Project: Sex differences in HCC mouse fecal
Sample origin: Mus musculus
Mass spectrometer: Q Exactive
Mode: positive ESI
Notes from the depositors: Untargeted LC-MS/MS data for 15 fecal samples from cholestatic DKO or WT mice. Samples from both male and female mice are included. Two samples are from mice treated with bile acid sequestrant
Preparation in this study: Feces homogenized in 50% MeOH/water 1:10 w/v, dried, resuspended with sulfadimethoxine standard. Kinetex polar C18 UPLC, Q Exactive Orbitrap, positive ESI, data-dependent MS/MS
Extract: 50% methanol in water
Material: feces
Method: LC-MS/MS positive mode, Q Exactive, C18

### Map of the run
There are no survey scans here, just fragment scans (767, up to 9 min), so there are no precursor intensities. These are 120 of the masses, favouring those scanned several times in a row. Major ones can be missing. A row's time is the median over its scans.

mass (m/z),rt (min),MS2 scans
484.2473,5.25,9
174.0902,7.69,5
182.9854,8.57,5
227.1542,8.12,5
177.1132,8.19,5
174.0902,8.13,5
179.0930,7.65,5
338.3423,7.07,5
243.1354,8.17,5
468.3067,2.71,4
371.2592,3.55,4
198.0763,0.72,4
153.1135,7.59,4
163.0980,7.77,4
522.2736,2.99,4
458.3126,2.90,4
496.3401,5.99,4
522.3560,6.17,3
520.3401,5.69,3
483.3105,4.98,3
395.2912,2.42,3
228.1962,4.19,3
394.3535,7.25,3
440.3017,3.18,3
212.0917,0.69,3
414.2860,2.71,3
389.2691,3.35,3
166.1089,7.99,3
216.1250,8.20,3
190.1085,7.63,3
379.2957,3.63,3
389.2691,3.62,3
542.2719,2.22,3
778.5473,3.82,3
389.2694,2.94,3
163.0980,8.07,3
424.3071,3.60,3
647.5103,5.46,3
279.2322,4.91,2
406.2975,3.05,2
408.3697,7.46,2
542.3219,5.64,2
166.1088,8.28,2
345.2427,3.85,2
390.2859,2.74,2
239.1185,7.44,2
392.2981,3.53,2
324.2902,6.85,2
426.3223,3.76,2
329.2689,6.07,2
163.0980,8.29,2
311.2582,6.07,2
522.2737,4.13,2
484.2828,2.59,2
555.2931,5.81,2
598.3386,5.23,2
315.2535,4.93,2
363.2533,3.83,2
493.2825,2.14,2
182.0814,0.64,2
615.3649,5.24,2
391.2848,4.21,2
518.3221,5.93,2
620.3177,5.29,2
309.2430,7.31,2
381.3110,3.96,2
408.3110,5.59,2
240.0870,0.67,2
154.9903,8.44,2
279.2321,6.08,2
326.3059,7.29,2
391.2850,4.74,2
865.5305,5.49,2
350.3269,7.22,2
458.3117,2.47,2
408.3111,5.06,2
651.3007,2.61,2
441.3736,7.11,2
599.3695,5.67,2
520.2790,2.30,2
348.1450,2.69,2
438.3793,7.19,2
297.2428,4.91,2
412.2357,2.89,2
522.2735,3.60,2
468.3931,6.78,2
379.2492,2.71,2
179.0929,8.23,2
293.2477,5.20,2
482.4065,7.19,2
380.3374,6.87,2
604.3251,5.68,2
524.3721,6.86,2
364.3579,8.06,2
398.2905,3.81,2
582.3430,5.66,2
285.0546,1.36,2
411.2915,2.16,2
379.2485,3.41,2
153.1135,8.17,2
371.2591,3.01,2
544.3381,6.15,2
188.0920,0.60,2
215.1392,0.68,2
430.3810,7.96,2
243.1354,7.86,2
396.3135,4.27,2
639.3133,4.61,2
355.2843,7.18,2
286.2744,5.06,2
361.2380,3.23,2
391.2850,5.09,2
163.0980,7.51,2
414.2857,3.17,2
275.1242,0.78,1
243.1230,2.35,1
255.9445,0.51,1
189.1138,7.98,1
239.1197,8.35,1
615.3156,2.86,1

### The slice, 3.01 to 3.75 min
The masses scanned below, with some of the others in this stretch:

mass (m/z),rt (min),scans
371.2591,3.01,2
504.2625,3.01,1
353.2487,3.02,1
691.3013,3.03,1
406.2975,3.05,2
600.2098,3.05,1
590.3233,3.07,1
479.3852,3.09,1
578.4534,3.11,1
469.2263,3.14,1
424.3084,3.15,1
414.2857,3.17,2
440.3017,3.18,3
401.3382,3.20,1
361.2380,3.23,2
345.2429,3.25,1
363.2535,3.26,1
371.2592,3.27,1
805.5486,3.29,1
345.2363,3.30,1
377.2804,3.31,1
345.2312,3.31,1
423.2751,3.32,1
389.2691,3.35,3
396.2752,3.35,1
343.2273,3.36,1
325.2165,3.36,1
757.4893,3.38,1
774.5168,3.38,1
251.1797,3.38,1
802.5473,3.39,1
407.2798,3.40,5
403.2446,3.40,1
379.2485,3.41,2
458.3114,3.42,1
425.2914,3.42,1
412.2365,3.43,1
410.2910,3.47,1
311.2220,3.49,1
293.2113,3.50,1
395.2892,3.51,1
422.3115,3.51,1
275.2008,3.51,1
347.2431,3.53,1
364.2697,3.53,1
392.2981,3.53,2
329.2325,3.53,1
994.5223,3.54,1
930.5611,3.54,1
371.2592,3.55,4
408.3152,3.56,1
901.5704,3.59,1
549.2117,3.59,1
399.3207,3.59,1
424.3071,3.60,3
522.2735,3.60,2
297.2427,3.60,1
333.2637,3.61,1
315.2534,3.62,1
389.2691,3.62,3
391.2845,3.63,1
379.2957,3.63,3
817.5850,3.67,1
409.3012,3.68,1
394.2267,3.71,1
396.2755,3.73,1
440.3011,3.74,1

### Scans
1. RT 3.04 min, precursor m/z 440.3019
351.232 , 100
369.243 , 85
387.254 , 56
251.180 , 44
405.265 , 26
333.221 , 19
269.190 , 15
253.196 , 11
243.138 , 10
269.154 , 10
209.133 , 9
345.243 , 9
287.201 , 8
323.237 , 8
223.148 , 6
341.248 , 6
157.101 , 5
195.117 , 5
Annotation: Ion C24H42NO6+, likely [M+NH4]+ of C24H38O6; structure open.
Peaks: 157.101 C12H13+; 195.117 C15H15+; 209.133 C16H17+; 223.148 C17H19+; 323.237 C23H31O+; 341.248 C23H33O2+; 345.243 C22H33O3+; 351.232 C24H31O2+; 369.243 C24H33O3+; 387.254 C24H35O4+ (2 H2O + NH3 lost); 405.265 C24H37O5+ (H2O + NH3 lost)
Chance of each structure for C24H38O6 [M+NH4]+: 15% CC(C=CC(=O)O)C1CCC2C3C(O)C(O)C4CC(O)CCC4(C)C3CC(O)C12C; 5% CC(CCC(=O)O)C1CCC2C3C(O)CC4CC(=O)C(O)CC4(C)C3CC(O)C12C; 5% CC(CCC(=O)O)C1CCC2C3C(O)CC4CC(O)CCC4(C)C3(O)CC(=O)C12C; 4% CC(CCC(=O)O)C1CCC2C3C(O)CC4CC(O)CCC4(C)C3C(O)C(=O)C12C; 4% Monoketocholic acid, CC(CCC(=O)O)C1CCC2C3C(O)CC4CC(O)CC(=O)C4(C)C3CC(O)C12C; 67% none of these

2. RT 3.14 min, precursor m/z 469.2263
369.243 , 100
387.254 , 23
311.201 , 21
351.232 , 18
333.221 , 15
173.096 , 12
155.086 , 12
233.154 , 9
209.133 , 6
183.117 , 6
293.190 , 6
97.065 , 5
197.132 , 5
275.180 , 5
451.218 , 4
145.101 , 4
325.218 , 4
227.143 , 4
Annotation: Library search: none. Formula: undetermined. Fragments with one fitting formula: 155.086 C12H11+, 97.065 C6H9O+.

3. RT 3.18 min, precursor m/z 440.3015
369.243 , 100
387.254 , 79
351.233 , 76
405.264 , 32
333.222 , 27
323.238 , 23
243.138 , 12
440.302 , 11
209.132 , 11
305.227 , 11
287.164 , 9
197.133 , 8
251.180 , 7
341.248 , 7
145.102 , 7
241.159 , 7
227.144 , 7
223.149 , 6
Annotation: Ion C24H42NO6+, likely [M+NH4]+ of C24H38O6; structure open. Class: Steroids and steroid derivatives.
Peaks: 145.102 C11H13+; 197.133 C15H17+; 209.132 C16H17+; 223.149 C17H19+; 227.144 C16H19O+; 241.159 C17H21O+; 305.227 C23H29+; 323.238 C23H31O+; 341.248 C23H33O2+; 351.233 C24H31O2+; 369.243 C24H33O3+; 387.254 C24H35O4+ (2 H2O + NH3 lost); 405.264 C24H37O5+ (H2O + NH3 lost); 440.302 C24H42NO6+ (precursor)
Chance of each structure for C24H38O6 [M+NH4]+: 15% CC(CCC(=O)O)C1CCC2C3C(O)CC4CC(O)CCC4(C)C3C(=O)C(O)C12C; 11% CC(CCC(=O)O)C1CCC2C3C(=O)C(O)C4CC(O)CCC4(C)C3CC(O)C12C; 4% CC(CCC(=O)O)C1CCC2C3C(O)CC4CC(O)CCC4(C)C3(O)CC(=O)C12C; 70% none of these

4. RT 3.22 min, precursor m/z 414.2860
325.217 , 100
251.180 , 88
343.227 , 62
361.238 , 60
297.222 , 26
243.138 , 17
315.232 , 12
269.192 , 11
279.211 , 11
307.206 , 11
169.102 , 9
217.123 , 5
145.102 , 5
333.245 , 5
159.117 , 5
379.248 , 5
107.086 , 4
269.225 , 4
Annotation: Ion C22H40NO6+, likely [M+NH4]+ of C22H36O6; structure open. Class: Steroids and steroid derivatives.
Peaks: 107.086 C8H11+; 145.102 C11H13+; 159.117 C12H15+; 169.102 C13H13+; 217.123 C14H17O2+; 251.180 C19H23+; 279.211 C21H27+; 297.222 C21H29O+; 315.232 C21H31O2+; 325.217 C22H29O2+; 343.227 C22H31O3+; 361.238 C22H33O4+ (2 H2O + NH3 lost); 379.248 C22H35O5+ (H2O + NH3 lost)

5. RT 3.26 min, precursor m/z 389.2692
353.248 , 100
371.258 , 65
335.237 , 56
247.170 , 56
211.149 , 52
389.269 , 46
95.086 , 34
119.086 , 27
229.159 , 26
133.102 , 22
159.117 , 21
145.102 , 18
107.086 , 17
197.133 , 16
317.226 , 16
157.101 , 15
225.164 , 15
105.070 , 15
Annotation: Composition C24H37O4+; not identified further. Class: Steroids and steroid derivatives.
Peaks: 95.086 C7H11+; 105.070 C8H9+; 107.086 C8H11+; 119.086 C9H11+; 133.102 C10H13+; 145.102 C11H13+; 157.101 C12H13+; 159.117 C12H15+; 197.133 C15H17+; 211.149 C16H19+; 225.164 C17H21+; 229.159 C16H21O+; 247.170 C16H23O2+; 317.226 C24H29+; 335.237 C24H31O+ (3 H2O lost); 353.248 C24H33O2+ (2 H2O lost); 371.258 C24H35O3+ (H2O lost); 389.269 C24H37O4+ (precursor)

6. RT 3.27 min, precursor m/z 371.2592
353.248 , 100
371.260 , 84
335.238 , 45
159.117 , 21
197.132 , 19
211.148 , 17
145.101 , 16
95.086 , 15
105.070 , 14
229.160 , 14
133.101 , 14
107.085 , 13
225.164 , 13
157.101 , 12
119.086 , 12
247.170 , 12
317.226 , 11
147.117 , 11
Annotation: Composition C24H35O3+; not identified further.
Peaks: 95.086 C7H11+; 105.070 C8H9+; 107.085 C8H11+; 119.086 C9H11+; 133.101 C10H13+; 145.101 C11H13+; 147.117 C11H15+; 157.101 C12H13+; 159.117 C12H15+; 197.132 C15H17+; 211.148 C16H19+; 225.164 C17H21+; 229.160 C16H21O+; 247.170 C16H23O2+; 317.226 C24H29+ (3 H2O lost); 335.238 C24H31O+ (2 H2O lost); 353.248 C24H33O2+ (H2O lost); 371.260 C24H35O3+ (precursor)

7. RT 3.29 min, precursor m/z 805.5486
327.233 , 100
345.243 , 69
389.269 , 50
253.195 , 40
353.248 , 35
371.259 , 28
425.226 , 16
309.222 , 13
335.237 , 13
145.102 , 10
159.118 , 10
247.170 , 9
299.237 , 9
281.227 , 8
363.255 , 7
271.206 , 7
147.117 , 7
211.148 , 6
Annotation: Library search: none. Formula: undetermined. Fragments with one fitting formula: 159.118 C12H15+, 147.117 C11H15+, 145.102 C11H13+.

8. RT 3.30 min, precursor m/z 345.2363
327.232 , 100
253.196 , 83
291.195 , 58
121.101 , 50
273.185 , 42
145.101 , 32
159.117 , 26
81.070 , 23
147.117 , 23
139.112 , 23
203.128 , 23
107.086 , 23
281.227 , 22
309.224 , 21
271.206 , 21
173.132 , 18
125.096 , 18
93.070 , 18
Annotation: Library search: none. Formula: undetermined. Fragments with one fitting formula: 173.132 C13H17+, 159.117 C12H15+, 147.117 C11H15+, 145.101 C11H13+, 139.112 C9H15O+, 125.096 C8H13O+, 121.101 C9H13+, 107.086 C8H11+, 93.070 C7H9+, 81.070 C6H9+.

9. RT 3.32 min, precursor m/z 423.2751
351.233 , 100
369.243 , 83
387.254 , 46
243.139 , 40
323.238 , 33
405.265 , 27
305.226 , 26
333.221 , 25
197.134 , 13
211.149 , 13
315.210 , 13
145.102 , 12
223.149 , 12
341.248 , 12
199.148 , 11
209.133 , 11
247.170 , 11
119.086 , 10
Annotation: Composition C24H39O6+; not identified further. Class: Steroids and steroid derivatives.
Peaks: 119.086 C9H11+; 145.102 C11H13+; 197.134 C15H17+; 199.148 C15H19+; 209.133 C16H17+; 211.149 C16H19+; 223.149 C17H19+; 247.170 C16H23O2+; 305.226 C23H29+; 323.238 C23H31O+; 333.221 C24H29O+; 341.248 C23H33O2+; 351.233 C24H31O2+; 369.243 C24H33O3+ (3 H2O lost); 387.254 C24H35O4+ (2 H2O lost); 405.265 C24H37O5+ (H2O lost)

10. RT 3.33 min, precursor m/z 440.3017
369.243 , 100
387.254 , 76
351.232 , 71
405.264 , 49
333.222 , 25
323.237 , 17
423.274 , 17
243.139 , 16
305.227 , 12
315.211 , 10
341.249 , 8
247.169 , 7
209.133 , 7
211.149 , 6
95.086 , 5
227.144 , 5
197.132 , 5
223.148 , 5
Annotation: Ion C24H42NO6+, likely [M+NH4]+ of C24H38O6; structure open. Class: Steroids and steroid derivatives.
Peaks: 95.086 C7H11+; 197.132 C15H17+; 209.133 C16H17+; 211.149 C16H19+; 223.148 C17H19+; 227.144 C16H19O+; 247.169 C16H23O2+; 305.227 C23H29+; 323.237 C23H31O+; 341.249 C23H33O2+; 351.232 C24H31O2+; 369.243 C24H33O3+; 387.254 C24H35O4+ (2 H2O + NH3 lost); 405.264 C24H37O5+ (H2O + NH3 lost); 423.274 C24H39O6+ (NH3 lost)
Chance of each structure for C24H38O6 [M+NH4]+: 15% CC(CCC(=O)O)C1CCC2C3C(O)CC4CC(O)CCC4(C)C3C(=O)C(O)C12C; 11% CC(CCC(=O)O)C1CCC2C3C(=O)C(O)C4CC(O)CCC4(C)C3CC(O)C12C; 4% CC(CCC(=O)O)C1CCC2C3C(O)CC4CC(O)CCC4(C)C3(O)CC(=O)C12C; 70% none of these

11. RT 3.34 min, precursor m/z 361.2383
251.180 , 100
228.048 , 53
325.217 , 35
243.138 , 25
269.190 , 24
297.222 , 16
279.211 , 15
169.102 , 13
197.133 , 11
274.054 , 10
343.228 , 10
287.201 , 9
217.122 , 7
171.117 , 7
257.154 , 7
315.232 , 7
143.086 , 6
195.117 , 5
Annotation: Comes out with scan 4, and the two masses fit one molecule, C22H36O6, as [M+NH4]+ there and [M+H-2H2O]+ here. The ion is then C22H33O4+.
Peaks: 143.086 C11H11+; 169.102 C13H13+; 171.117 C13H15+; 195.117 C15H15+; 197.133 C15H17+; 217.122 C14H17O2+; 243.138 C16H19O2+; 251.180 C19H23+; 257.154 C17H21O2+; 269.190 C19H25O+ (C3H8O3 lost); 279.211 C21H27+; 287.201 C19H27O2+ (C3H6O2 lost); 297.222 C21H29O+ (CH2O2 + H2O lost); 315.232 C21H31O2+ (CH2O2 lost); 325.217 C22H29O2+ (2 H2O lost); 343.228 C22H31O3+ (H2O lost)

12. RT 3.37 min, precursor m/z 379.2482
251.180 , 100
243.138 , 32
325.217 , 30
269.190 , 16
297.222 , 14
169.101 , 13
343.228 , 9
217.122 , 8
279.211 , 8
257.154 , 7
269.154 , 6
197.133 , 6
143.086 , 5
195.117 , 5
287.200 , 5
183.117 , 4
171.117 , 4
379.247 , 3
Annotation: Ion C22H35O5+, likely [M+H]+ of C22H34O5; structure open.
Peaks: 143.086 C11H11+; 169.101 C13H13+; 195.117 C15H15+; 197.133 C15H17+; 217.122 C14H17O2+; 251.180 C19H23+; 269.190 C19H25O+; 279.211 C21H27+; 287.200 C19H27O2+ (C3H8O3 lost); 297.222 C21H29O+; 325.217 C22H29O2+ (3 H2O lost); 343.228 C22H31O3+ (2 H2O lost); 379.247 C22H35O5+ (precursor)

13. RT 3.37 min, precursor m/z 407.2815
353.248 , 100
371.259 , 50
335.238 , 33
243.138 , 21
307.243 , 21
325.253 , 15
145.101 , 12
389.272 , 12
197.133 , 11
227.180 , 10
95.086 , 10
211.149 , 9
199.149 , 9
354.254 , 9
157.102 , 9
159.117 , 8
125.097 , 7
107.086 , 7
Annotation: [M+H]+ of C24H38O5: 3-alpha-7-beta-12-keto, CC(CCC(=O)O)C1CCC2C3C(O)CC4CC(O)CCC4(C)C3CC(=O)C12C, or an isomer much like it. Class: Steroids and steroid derivatives.
Peaks: 95.086 C7H11+; 107.086 C8H11+; 125.097 C8H13O+; 145.101 C11H13+; 157.102 C12H13+; 159.117 C12H15+; 197.133 C15H17+; 199.149 C15H19+; 211.149 C16H19+; 227.180 C17H23+; 307.243 C23H31+; 325.253 C23H33O+; 335.238 C24H31O+; 353.248 C24H33O2+ (3 H2O lost); 371.259 C24H35O3+ (2 H2O lost)
Chance of each structure for C24H38O5 [M+H]+: 37% 3-alpha-7-beta-12-keto, CC(CCC(=O)O)C1CCC2C3C(O)CC4CC(O)CCC4(C)C3CC(=O)C12C; 63% none of these

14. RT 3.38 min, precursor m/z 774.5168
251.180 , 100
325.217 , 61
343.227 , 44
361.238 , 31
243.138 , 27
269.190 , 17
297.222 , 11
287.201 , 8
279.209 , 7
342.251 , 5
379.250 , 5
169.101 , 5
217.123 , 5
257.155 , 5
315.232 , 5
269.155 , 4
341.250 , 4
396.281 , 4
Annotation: Elutes with scan 12, and together they fit one molecule, C22H34O5, as [M+H]+ there and [2M+NH4]+ here. That would make the ion C44H72NO10+.
Peaks: 169.101 C13H13+; 217.123 C14H17O2+; 243.138 C16H19O2+; 251.180 C19H23+; 257.155 C17H21O2+; 269.155 C18H21O2+; 269.190 C19H25O+; 287.201 C19H27O2+; 297.222 C21H29O+; 315.232 C21H31O2+; 325.217 C22H29O2+; 343.227 C22H31O3+; 361.238 C22H33O4+

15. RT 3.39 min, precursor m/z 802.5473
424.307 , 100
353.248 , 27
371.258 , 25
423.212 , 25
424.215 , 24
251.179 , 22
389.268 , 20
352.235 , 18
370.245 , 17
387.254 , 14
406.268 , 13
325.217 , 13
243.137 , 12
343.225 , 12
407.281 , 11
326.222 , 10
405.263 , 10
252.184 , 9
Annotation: Tentatively CC(CC(=O)O)C1CCC2C3C(=O)CC4CC(O)CCC4(C)C3CC(O)C12C or a related isomer (C23H36O5, [2M+NH4]+). Another ion of the same compound would help confirm this.
Peaks: 243.137 C16H19O2+; 251.179 C19H23+; 325.217 C22H29O2+; 353.248 C24H33O2+; 370.245 C16H36NO8+; 371.258 C24H35O3+; 387.254 C24H35O4+; 389.268 C24H37O4+; 405.263 C24H37O5+; 407.281 C24H39O5+; 423.212 C33H27+; 424.307 C24H42NO5+

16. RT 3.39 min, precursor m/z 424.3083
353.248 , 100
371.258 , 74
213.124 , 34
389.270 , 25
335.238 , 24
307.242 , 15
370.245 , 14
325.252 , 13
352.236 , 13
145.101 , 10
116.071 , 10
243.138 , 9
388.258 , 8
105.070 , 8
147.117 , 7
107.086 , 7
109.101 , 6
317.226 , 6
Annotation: Composition C24H42NO5+; not identified further. Class: Steroids and steroid derivatives.
Peaks: 105.070 C8H9+; 107.086 C8H11+; 109.101 C8H13+; 145.101 C11H13+; 147.117 C11H15+; 307.242 C23H31+; 325.252 C23H33O+; 335.238 C24H31O+; 353.248 C24H33O2+; 371.258 C24H35O3+ (2 H2O + NH3 lost); 389.270 C24H37O4+ (H2O + NH3 lost)

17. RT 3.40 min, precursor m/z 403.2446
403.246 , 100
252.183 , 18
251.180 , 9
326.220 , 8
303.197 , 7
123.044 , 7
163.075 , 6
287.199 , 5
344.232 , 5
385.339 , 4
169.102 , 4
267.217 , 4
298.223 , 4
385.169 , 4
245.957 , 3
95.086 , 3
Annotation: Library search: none. Formula candidates: C19H35N2O7+ 0.17. Fragments with one fitting formula: 169.102 C13H13+, 123.044 C7H7O2+, 95.086 C7H11+.

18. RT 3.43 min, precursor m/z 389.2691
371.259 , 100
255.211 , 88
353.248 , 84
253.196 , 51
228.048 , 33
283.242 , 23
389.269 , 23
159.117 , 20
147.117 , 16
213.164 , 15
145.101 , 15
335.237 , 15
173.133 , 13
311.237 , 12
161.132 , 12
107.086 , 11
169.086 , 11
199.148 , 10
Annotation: Appears at about the same time as scan 13, and together they fit one molecule, C24H38O5, as [M+H]+ there and [M+H-H2O]+ here. The ion is then C24H37O4+.
Peaks: 107.086 C8H11+; 145.101 C11H13+; 147.117 C11H15+; 159.117 C12H15+; 161.132 C12H17+; 169.086 C9H13O3+; 173.133 C13H17+; 199.148 C15H19+; 213.164 C16H21+; 253.196 C19H25+; 255.211 C19H27+; 283.242 C21H31+; 311.237 C22H31O+ (C2H6O3 lost); 335.237 C24H31O+ (3 H2O lost); 353.248 C24H33O2+ (2 H2O lost); 371.259 C24H35O3+ (H2O lost); 389.269 C24H37O4+ (precursor)

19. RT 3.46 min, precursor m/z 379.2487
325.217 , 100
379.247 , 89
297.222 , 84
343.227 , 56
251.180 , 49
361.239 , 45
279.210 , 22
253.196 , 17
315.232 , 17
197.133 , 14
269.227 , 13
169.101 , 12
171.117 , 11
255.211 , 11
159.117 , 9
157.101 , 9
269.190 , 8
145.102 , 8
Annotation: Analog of 3a-7,12-diketo-cholanic-acid (CC(CCC(=O)O)C1CCC2C3C(=O)CC4CC(O)CCC4(C)C3CC(=O)C12C); mass difference -26.0157, -C2H2. 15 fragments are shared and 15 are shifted. Likely C22H34O5, observed as [M+H]+. The link is tentative.
Peaks: 145.102 C11H13+; 157.101 C12H13+; 159.117 C12H15+; 169.101 C13H13+; 171.117 C13H15+; 197.133 C15H17+; 279.210 C21H27+; 297.222 C21H29O+; 315.232 C21H31O2+ (CH2O2 + H2O lost); 325.217 C22H29O2+ (3 H2O lost); 343.227 C22H31O3+ (2 H2O lost); 361.239 C22H33O4+ (H2O lost); 379.247 C22H35O5+ (precursor)

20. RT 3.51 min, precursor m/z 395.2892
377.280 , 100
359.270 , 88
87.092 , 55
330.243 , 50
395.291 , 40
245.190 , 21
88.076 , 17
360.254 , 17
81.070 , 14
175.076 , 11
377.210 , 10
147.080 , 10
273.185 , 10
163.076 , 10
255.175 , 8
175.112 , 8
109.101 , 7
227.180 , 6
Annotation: Ion C22H39N2O4+, likely [M+H]+ of C22H38N2O4; structure open.
Peaks: 81.070 C6H9+; 87.092 C4H11N2+; 88.076 C4H10NO+; 109.101 C8H13+; 147.080 C10H11O+; 163.076 C10H11O2+; 175.076 C11H11O2+; 175.112 C12H15O+; 245.190 C17H25O+; 330.243 C21H32NO2+; 359.270 C22H35N2O2+ (2 H2O lost); 360.254 C22H34NO3+ (H2O + NH3 lost); 377.280 C22H37N2O3+ (H2O lost); 395.291 C22H39N2O4+ (precursor)

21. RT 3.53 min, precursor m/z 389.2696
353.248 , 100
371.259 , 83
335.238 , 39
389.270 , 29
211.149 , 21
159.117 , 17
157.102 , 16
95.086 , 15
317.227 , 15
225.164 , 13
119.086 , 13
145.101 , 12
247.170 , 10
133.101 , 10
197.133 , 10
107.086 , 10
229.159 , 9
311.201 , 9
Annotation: Composition C24H37O4+; not identified further. Class: Steroids and steroid derivatives.
Peaks: 95.086 C7H11+; 107.086 C8H11+; 119.086 C9H11+; 133.101 C10H13+; 145.101 C11H13+; 157.102 C12H13+; 159.117 C12H15+; 197.133 C15H17+; 211.149 C16H19+; 225.164 C17H21+; 229.159 C16H21O+; 247.170 C16H23O2+; 311.201 C21H27O2+; 317.227 C24H29+; 335.238 C24H31O+ (3 H2O lost); 353.248 C24H33O2+ (2 H2O lost); 371.259 C24H35O3+ (H2O lost); 389.270 C24H37O4+ (precursor)

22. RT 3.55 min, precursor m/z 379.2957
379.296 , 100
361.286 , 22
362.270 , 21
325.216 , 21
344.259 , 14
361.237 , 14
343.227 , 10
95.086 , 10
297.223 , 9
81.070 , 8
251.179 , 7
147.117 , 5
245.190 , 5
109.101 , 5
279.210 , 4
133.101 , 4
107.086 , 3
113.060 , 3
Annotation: Composition C22H39N2O3+; not identified further.
Peaks: 81.070 C6H9+; 95.086 C7H11+; 107.086 C8H11+; 109.101 C8H13+; 113.060 C6H9O2+; 133.101 C10H13+; 147.117 C11H15+; 245.190 C17H25O+; 251.179 C19H23+; 279.210 C21H27+; 297.223 C21H29O+; 344.259 C22H34NO2+ (H2O + NH3 lost); 361.286 C22H37N2O2+ (H2O lost); 362.270 C22H36NO3+ (NH3 lost); 379.296 C22H39N2O3+ (precursor)

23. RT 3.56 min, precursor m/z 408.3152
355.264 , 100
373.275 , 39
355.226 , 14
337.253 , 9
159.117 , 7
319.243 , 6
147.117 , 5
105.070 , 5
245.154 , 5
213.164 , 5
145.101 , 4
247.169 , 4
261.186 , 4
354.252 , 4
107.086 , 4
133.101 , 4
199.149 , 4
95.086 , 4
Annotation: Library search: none. Formula: undetermined. Fragments with one fitting formula: 159.117 C12H15+, 147.117 C11H15+, 105.070 C8H9+.

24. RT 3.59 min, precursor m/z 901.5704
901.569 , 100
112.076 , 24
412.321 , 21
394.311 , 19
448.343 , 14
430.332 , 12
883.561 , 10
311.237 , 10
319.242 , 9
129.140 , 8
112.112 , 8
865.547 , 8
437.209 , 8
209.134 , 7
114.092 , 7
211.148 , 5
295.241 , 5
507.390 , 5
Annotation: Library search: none. Formula: undetermined. Losses from the precursor: H2O to 883.561. Fragments with one fitting formula: 114.092 C6H12NO+, 112.112 C7H14N+, 112.076 C6H10NO+.

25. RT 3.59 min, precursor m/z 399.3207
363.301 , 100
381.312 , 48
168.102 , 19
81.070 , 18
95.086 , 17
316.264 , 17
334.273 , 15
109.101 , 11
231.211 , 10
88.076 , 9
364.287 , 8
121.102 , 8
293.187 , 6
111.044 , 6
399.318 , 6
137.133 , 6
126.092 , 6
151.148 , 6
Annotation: Ion C22H43N2O4+, likely [M+H]+ of C22H42N2O4; structure open.
Peaks: 81.070 C6H9+; 88.076 C4H10NO+; 95.086 C7H11+; 109.101 C8H13+; 111.044 C6H7O2+; 121.102 C9H13+; 126.092 C7H12NO+; 137.133 C10H17+; 151.148 C11H19+; 168.102 C9H14NO2+; 316.264 C21H34NO+; 363.301 C22H39N2O2+ (2 H2O lost); 381.312 C22H41N2O3+ (H2O lost); 399.318 C22H43N2O4+ (precursor)

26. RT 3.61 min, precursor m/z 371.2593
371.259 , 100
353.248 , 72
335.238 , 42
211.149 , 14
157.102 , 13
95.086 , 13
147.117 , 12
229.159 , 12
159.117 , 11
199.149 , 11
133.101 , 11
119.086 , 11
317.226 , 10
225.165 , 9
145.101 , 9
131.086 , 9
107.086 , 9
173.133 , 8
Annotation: Composition C24H35O3+; not identified further. May be an in-source fragment.
Peaks: 95.086 C7H11+; 107.086 C8H11+; 119.086 C9H11+; 131.086 C10H11+; 133.101 C10H13+; 145.101 C11H13+; 147.117 C11H15+; 157.102 C12H13+; 159.117 C12H15+; 173.133 C13H17+; 199.149 C15H19+; 211.149 C16H19+; 225.165 C17H21+; 229.159 C16H21O+; 335.238 C24H31O+ (2 H2O lost); 353.248 C24H33O2+ (H2O lost); 371.259 C24H35O3+ (precursor)

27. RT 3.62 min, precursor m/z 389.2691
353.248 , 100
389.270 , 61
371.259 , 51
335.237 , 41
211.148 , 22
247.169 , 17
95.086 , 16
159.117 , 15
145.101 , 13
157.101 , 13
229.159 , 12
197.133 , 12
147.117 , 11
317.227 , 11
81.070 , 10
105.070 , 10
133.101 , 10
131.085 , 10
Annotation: Composition C24H37O4+; not identified further. Class: Steroids and steroid derivatives. May be an in-source fragment.
Peaks: 81.070 C6H9+; 95.086 C7H11+; 105.070 C8H9+; 131.085 C10H11+; 133.101 C10H13+; 145.101 C11H13+; 147.117 C11H15+; 157.101 C12H13+; 159.117 C12H15+; 197.133 C15H17+; 211.148 C16H19+; 229.159 C16H21O+; 247.169 C16H23O2+; 317.227 C24H29+; 335.237 C24H31O+ (3 H2O lost); 353.248 C24H33O2+ (2 H2O lost); 371.259 C24H35O3+ (H2O lost); 389.270 C24H37O4+ (precursor)

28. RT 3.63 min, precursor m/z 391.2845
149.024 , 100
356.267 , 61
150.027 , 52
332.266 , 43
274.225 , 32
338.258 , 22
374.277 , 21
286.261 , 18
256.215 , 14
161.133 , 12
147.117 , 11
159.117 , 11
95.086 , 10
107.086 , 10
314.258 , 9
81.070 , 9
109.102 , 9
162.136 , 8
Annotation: Ion C24H39O4+, likely [M+H]+ of C24H38O4; structure open. Some main peaks are unassigned, so the spectrum may be mixed.

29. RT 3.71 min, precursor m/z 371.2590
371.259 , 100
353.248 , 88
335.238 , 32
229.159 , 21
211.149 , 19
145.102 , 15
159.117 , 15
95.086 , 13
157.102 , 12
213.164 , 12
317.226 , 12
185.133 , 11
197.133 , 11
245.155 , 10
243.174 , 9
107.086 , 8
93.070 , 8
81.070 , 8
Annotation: Composition C24H35O3+; not identified further. Class: Steroids and steroid derivatives. May be an in-source fragment.
Peaks: 81.070 C6H9+; 93.070 C7H9+; 95.086 C7H11+; 107.086 C8H11+; 145.102 C11H13+; 157.102 C12H13+; 159.117 C12H15+; 185.133 C14H17+; 197.133 C15H17+; 211.149 C16H19+; 213.164 C16H21+; 229.159 C16H21O+; 317.226 C24H29+ (3 H2O lost); 335.238 C24H31O+ (2 H2O lost); 353.248 C24H33O2+ (H2O lost); 371.259 C24H35O3+ (precursor)

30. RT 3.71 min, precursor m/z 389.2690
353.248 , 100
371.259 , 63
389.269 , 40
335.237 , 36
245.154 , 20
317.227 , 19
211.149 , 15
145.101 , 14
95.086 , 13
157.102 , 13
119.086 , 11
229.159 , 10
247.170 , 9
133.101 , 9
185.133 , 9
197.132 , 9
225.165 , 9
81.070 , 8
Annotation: Composition C24H37O4+; not identified further. Class: Steroids and steroid derivatives. May be an in-source fragment.
Peaks: 81.070 C6H9+; 95.086 C7H11+; 119.086 C9H11+; 133.101 C10H13+; 145.101 C11H13+; 157.102 C12H13+; 185.133 C14H17+; 197.132 C15H17+; 211.149 C16H19+; 225.165 C17H21+; 229.159 C16H21O+; 245.154 C16H21O2+; 247.170 C16H23O2+; 317.227 C24H29+; 335.237 C24H31O+ (3 H2O lost); 353.248 C24H33O2+ (2 H2O lost); 371.259 C24H35O3+ (H2O lost); 389.269 C24H37O4+ (precursor)

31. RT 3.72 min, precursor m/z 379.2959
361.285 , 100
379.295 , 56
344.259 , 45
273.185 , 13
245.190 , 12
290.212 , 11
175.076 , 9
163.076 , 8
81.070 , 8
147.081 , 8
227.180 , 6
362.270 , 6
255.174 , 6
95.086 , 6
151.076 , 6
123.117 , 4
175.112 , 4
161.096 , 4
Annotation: Ion C22H39N2O3+, likely [M+H]+ of C22H38N2O3; structure open.
Peaks: 81.070 C6H9+; 95.086 C7H11+; 123.117 C9H15+; 147.081 C10H11O+; 151.076 C9H11O2+; 163.076 C10H11O2+; 175.076 C11H11O2+; 175.112 C12H15O+; 245.190 C17H25O+; 290.212 C18H28NO2+ (C4H11NO lost); 344.259 C22H34NO2+ (H2O + NH3 lost); 361.285 C22H37N2O2+ (H2O lost); 362.270 C22H36NO3+ (NH3 lost); 379.295 C22H39N2O3+ (precursor)

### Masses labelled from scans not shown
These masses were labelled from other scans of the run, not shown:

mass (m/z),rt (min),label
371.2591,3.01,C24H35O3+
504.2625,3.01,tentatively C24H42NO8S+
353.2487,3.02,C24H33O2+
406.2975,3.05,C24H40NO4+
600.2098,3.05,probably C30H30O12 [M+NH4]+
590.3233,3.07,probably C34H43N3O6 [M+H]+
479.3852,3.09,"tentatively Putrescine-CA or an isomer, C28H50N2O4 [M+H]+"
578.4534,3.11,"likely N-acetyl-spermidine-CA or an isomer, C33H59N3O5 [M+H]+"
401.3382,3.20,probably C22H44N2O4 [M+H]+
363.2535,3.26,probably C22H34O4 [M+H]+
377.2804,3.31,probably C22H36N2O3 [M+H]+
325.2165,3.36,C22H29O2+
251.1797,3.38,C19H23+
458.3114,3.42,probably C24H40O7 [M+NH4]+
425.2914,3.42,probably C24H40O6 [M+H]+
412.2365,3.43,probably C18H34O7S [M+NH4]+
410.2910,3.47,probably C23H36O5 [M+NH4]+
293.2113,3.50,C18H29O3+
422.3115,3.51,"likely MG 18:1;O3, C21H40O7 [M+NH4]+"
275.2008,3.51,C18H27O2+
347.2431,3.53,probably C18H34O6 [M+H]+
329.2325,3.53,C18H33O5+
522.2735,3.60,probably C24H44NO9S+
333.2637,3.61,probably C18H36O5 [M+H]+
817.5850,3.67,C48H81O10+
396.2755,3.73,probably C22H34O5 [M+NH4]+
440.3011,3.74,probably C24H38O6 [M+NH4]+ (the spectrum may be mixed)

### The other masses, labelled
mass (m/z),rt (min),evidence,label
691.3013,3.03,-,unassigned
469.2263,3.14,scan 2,unassigned
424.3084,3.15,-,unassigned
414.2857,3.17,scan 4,probably C22H36O6 [M+NH4]+
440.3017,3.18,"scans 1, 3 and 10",probably C24H38O6 [M+NH4]+
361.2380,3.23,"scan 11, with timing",probably [M+H-2H2O]+ of the molecule that gives 414.2857 (C22H36O6)
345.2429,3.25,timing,probably [M+H-H2O]+ of the molecule that gives 363.2535 (C22H34O4)
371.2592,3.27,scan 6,C24H35O3+
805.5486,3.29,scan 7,unassigned
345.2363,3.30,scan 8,unassigned
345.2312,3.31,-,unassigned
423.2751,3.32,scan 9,C24H39O6+
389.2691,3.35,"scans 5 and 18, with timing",probably [M+H-H2O]+ of the molecule that gives 407.2798 (3-alpha-7-beta-12-keto or an isomer)
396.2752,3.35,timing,probably [M+NH4]+ of the molecule that gives 379.2485 (C22H34O5)
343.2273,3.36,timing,probably [M+H-2H2O]+ of the molecule that gives 379.2485 (C22H34O5)
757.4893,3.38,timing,probably [2M+H]+ of the molecule that gives 379.2485 (C22H34O5)
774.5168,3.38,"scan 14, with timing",probably [2M+NH4]+ of the molecule that gives 379.2485 (C22H34O5)
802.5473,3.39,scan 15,"tentatively CC(CC(=O)O)C1CCC2C3C(=O)CC4CC(O)CCC4(C)C3CC(O)C12C or an isomer, C23H36O5 [2M+NH4]+"
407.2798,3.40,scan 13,"3-alpha-7-beta-12-keto or an isomer, C24H38O5 [M+H]+"
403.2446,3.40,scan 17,unassigned
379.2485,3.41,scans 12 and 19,probably C22H34O5 [M+H]+
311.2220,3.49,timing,probably [M+H-2H2O]+ of the molecule that gives 347.2431 (C18H34O6)
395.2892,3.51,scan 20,probably C22H38N2O4 [M+H]+
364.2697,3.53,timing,probably [M+NH4]+ of the molecule that gives 347.2431 (C18H34O6)
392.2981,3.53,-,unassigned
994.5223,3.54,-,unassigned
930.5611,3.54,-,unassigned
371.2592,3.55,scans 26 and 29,C24H35O3+
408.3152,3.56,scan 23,unassigned
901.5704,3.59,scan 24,unassigned
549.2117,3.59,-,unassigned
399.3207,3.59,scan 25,probably C22H42N2O4 [M+H]+
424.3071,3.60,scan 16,C24H42NO5+
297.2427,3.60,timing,probably [M+H-2H2O]+ of the molecule that gives 333.2637 (C18H36O5)
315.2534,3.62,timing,probably [M+H-H2O]+ of the molecule that gives 333.2637 (C18H36O5)
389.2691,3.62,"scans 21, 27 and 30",C24H37O4+
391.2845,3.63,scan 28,probably C24H38O4 [M+H]+ (the spectrum may be mixed)
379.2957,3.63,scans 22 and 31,probably C22H38N2O3 [M+H]+
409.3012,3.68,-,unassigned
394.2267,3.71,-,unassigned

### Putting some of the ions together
- At 3.17 min, 2 masses probably come from one molecule, C22H36O6: 414.2857 [M+NH4]+ and 361.2380 [M+H-2H2O]+.
- At 3.26 min, 2 masses probably come from one molecule, C22H34O4: 363.2535 [M+H]+ and 345.2429 [M+H-H2O]+.
- At 3.40 min, 2 masses probably come from one molecule, 3-alpha-7-beta-12-keto or an isomer (C24H38O5): 407.2798 [M+H]+ and 389.2691 [M+H-H2O]+.
- At 3.41 min, 5 masses probably come from one molecule, C22H34O5: 379.2485 [M+H]+, 396.2752 [M+NH4]+, 343.2273 [M+H-2H2O]+, 757.4893 [2M+H]+ and 774.5168 [2M+NH4]+.
- At 3.53 min, 3 masses probably come from one molecule, C18H34O6: 347.2431 [M+H]+, 364.2697 [M+NH4]+ and 311.2220 [M+H-2H2O]+.
- At 3.61 min, 3 masses probably come from one molecule, C18H36O5: 333.2637 [M+H]+, 315.2534 [M+H-H2O]+ and 297.2427 [M+H-2H2O]+.